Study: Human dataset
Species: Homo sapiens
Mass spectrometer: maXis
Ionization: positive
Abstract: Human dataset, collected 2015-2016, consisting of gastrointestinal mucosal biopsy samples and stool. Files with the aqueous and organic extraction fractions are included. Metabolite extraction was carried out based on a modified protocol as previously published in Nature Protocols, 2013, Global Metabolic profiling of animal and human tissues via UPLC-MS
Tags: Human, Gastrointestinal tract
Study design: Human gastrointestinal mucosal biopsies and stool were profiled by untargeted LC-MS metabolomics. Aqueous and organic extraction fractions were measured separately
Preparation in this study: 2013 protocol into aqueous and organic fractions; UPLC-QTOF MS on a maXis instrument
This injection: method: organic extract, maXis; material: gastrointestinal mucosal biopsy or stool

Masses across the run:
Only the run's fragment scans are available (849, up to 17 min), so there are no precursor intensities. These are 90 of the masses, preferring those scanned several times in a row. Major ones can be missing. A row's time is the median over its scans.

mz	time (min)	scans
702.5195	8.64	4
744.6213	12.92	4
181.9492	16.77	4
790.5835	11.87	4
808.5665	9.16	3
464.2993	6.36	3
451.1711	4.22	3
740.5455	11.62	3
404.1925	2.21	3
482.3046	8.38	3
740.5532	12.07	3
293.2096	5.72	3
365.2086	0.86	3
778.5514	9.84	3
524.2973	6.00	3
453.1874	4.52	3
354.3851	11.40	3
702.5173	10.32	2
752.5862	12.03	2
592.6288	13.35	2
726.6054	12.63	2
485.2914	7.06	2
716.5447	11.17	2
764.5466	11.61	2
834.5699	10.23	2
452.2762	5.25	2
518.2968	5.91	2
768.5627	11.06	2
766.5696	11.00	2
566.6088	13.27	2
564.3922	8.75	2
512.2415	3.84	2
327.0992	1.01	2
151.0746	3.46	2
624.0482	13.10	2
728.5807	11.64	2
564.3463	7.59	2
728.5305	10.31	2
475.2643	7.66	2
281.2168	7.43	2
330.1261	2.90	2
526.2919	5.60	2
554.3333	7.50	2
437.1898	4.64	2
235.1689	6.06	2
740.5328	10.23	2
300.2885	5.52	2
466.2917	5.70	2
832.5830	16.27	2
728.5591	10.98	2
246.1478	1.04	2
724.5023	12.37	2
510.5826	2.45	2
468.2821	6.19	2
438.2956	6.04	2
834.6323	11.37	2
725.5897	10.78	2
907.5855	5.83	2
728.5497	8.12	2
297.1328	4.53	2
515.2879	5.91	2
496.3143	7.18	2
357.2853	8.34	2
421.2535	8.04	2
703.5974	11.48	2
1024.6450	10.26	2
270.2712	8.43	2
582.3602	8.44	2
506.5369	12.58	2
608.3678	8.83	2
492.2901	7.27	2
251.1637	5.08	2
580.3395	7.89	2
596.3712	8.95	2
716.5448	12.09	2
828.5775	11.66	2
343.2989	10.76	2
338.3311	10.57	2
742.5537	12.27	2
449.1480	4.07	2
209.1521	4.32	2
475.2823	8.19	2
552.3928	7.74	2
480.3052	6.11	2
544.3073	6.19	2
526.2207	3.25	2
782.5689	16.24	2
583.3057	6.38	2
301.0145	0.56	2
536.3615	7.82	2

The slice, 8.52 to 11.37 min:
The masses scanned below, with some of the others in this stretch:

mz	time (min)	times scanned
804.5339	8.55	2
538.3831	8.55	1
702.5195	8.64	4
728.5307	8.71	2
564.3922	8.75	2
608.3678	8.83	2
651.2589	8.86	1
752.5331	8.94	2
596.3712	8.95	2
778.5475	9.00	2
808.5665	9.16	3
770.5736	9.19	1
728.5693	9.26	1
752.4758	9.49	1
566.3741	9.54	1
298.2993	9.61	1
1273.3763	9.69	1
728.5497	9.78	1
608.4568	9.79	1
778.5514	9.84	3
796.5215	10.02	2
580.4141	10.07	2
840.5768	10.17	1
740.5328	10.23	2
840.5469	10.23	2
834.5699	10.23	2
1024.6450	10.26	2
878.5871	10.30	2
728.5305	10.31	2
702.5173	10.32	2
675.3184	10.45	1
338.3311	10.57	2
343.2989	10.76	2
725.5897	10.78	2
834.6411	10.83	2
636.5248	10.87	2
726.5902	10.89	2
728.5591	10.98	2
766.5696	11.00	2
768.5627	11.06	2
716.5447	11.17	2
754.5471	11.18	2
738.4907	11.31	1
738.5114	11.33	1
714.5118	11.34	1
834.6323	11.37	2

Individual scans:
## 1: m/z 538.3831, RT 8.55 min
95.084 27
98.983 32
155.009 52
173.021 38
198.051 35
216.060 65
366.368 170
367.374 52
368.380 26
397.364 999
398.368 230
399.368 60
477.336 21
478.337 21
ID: LPE 22:0, C27H56NO7P, [M+H]+; lysophosphatidylethanolamine by its class-specific fragments.
Annotated peaks: 397.364 C25H49O3+; 366.368 C24H48NO+; 216.060 C5H15NO6P+; 155.009 C3H8O5P+

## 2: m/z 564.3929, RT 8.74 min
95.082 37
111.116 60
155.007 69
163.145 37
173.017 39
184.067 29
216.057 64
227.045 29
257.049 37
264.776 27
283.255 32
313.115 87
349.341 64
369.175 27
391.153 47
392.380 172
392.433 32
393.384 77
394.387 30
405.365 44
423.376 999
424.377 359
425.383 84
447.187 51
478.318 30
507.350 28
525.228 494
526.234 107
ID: Mass differences fit C2H8NO4P to 423.376. Low-mass fragments fit 111.116 C8H15+. No confident formula. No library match.

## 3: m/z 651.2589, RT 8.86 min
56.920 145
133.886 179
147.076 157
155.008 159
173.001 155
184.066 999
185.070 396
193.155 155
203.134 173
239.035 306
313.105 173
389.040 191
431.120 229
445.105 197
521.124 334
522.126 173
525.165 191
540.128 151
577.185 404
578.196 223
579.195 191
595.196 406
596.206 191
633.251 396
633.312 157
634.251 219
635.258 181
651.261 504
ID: Mass differences fit C4H8 to 595.196. Candidate ion formulas, none certain: C27H43N2O16+ 0.13. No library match.

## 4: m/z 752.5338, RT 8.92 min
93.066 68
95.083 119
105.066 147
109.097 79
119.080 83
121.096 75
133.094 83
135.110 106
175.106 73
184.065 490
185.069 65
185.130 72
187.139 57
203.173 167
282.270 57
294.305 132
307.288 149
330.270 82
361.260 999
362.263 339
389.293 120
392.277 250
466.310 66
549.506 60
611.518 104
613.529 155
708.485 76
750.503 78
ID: Mass differences fit C2H8NO4P to 611.518. Low-mass fragments fit 135.110 C5H15N2O2+. No confident formula. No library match.

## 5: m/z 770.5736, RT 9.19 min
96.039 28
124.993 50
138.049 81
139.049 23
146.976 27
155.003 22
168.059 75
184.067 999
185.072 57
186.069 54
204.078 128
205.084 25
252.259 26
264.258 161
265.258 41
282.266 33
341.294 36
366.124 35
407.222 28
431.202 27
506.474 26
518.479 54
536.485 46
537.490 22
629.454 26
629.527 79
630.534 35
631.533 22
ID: Best ion formula, uncertain: C43H81NO8P+. A better scan would help confirm this.

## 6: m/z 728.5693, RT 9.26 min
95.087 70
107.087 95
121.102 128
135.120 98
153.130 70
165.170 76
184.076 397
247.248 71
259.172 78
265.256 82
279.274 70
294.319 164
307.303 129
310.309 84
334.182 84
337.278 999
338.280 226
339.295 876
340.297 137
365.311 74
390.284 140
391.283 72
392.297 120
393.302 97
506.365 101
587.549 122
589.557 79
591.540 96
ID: Mass differences fit C2H8NO4P to 587.549. Low-mass fragments fit 121.102 C9H13+, 95.087 C7H11+. No confident formula. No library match.

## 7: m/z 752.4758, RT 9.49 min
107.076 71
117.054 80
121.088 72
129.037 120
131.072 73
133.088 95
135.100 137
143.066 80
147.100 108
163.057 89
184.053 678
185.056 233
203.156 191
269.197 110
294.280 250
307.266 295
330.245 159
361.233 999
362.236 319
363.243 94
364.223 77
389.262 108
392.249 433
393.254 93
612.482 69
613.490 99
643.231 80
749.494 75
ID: Low-mass fragments fit 135.100 C6H15O3+, 117.054 C5H9O3+. No confident formula. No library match.

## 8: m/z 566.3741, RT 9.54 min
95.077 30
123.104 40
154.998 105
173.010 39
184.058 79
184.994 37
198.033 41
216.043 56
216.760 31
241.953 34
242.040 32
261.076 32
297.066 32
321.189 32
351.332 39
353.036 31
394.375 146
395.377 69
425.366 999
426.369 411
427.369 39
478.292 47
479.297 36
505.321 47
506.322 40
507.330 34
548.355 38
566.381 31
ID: Candidate ion formulas, none certain: C28H58NO6P2+ 0.08. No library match.

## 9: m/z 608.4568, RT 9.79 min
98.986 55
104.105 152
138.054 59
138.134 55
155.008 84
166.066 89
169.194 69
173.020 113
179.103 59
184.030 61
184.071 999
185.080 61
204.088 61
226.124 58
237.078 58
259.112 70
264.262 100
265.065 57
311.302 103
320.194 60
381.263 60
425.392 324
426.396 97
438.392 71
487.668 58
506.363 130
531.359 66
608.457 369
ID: Low-mass fragments fit 169.194 C12H25+, 104.105 C5H14NO+. Commonly read as 104.105 (choline), though other structures fit. No confident formula. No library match.

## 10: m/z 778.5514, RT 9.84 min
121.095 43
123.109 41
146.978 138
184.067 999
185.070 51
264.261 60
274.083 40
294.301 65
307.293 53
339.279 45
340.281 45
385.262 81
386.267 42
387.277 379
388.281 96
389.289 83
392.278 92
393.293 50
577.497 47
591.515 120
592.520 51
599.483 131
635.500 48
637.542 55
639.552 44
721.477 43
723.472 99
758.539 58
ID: Best ion formula, uncertain: C41H81NO10P+. A better scan would help confirm this.

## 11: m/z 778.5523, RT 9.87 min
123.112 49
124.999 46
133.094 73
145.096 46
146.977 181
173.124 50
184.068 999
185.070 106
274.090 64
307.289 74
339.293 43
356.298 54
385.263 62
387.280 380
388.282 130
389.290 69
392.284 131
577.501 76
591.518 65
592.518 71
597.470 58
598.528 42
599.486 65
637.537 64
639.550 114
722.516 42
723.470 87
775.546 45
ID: Best ion formula, uncertain: C41H81NO10P+. A better scan would help confirm this.

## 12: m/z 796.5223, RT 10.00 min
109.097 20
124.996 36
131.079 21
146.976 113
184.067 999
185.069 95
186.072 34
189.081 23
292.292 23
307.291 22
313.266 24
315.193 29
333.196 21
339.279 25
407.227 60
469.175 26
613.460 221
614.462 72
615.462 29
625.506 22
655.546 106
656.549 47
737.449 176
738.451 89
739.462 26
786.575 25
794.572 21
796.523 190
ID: Best ion formula, uncertain: C42H80KNO8P+. This ion alone may not settle the call. Some main peaks are unassigned, so the spectrum may be mixed.

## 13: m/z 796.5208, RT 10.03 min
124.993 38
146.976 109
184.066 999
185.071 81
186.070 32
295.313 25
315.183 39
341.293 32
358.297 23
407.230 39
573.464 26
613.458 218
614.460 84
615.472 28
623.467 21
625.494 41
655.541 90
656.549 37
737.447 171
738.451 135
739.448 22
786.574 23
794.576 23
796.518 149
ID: Best ion formula, uncertain: C42H80KNO8P+. This ion alone may not settle the call.

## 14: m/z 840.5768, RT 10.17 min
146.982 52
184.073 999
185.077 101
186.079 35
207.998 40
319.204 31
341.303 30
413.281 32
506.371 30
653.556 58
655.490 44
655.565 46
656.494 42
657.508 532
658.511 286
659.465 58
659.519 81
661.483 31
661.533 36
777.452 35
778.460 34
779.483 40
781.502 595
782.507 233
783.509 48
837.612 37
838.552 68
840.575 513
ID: Best ion formula, uncertain: C44H84NNaO10P+. This ion alone may not settle the call.
Annotated peaks: 840.575 precursor; 781.502 C41H75NaO10P+ loss of C3H9N

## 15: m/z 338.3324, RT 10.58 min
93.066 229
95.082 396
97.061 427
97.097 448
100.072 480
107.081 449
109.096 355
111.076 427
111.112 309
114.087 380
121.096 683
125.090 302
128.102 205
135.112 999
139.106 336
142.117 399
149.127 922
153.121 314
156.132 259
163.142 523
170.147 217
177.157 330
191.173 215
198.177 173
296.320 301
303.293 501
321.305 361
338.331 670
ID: Mass differences fit NH3 to 321.305, H2O + NH3 to 303.293, C2H2O to 296.320. No confident formula. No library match.

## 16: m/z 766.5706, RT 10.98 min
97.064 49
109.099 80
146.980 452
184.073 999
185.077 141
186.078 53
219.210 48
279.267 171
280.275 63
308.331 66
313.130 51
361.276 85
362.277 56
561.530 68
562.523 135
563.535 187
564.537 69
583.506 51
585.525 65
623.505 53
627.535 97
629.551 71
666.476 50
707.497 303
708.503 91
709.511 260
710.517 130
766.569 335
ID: Best ion formula, uncertain: C44H81NO7P+.
Annotated peaks: 766.569 precursor; 709.511 C41H74O7P+ loss of C3H7N; 707.497 C41H72O7P+ loss of C3H9N; 666.476 C38H69NO6P+; 629.551 C41H73O4+; 627.535 C41H71O4+; 585.525 C39H69O3+; 583.506 C39H67O3+; 563.535 C37H71O3+; 562.523 C33H73NO3P+; 362.277 C19H41NO3P+; 308.331 C21H42N+; 279.267 C19H35O+; 219.210 C16H27+; 109.099 C8H13+; 97.064 C6H9O+

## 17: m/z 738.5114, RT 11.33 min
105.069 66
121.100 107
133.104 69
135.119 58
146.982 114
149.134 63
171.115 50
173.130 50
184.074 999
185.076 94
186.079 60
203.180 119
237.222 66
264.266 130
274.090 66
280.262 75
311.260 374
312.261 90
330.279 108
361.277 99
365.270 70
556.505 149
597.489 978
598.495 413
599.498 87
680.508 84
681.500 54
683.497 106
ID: The ion is C41H73NO8P+.
Annotated peaks: 683.497 C39H72O7P+ loss of C2HNO; 597.489 C39H65O4+; 556.505 C37H66NO2+; 330.279 C22H36NO+; 280.262 C18H34NO+; 264.266 C18H34N+; 237.222 C16H29O+; 203.180 C15H23+; 173.130 C13H17+; 171.115 C13H15+; 146.982 C4H4O4P+; 121.100 C9H13+; 105.069 C8H9+

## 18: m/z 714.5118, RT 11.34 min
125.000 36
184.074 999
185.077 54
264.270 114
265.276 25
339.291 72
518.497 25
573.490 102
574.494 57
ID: The ion is C39H73NO8P+.
Annotated peaks: 264.270 C18H34N+

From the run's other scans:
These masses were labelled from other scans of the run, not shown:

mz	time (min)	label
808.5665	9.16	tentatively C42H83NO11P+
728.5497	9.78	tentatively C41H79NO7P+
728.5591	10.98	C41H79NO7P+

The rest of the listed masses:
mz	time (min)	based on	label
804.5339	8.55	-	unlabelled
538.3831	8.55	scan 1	LPE 22:0, C27H56NO7P [M+H]+
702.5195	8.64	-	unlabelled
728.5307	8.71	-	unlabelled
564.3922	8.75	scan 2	unlabelled
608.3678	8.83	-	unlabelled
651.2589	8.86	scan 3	unlabelled
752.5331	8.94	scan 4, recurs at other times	unlabelled (perhaps background, or a peak's tail)
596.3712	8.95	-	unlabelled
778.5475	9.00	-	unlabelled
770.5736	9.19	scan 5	tentatively C43H81NO8P+
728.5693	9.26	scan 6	unlabelled
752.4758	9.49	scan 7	unlabelled
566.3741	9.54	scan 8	unlabelled
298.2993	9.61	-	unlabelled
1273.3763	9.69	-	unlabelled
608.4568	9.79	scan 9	unlabelled
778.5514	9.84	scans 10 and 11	tentatively C41H81NO10P+
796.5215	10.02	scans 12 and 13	tentatively C42H80KNO8P+ (the spectrum may be mixed)
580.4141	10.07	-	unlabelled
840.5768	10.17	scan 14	tentatively C44H84NNaO10P+
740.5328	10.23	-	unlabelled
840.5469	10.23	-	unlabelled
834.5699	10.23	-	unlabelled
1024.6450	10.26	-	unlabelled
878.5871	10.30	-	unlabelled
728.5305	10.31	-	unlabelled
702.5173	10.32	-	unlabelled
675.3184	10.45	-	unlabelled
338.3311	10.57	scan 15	unlabelled
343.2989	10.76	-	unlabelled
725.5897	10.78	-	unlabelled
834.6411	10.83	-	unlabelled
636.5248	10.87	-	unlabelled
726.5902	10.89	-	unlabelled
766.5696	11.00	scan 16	tentatively C44H81NO7P+
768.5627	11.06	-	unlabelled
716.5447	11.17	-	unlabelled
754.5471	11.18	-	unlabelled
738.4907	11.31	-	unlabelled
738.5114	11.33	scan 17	C41H73NO8P+
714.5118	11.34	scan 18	C39H73NO8P+
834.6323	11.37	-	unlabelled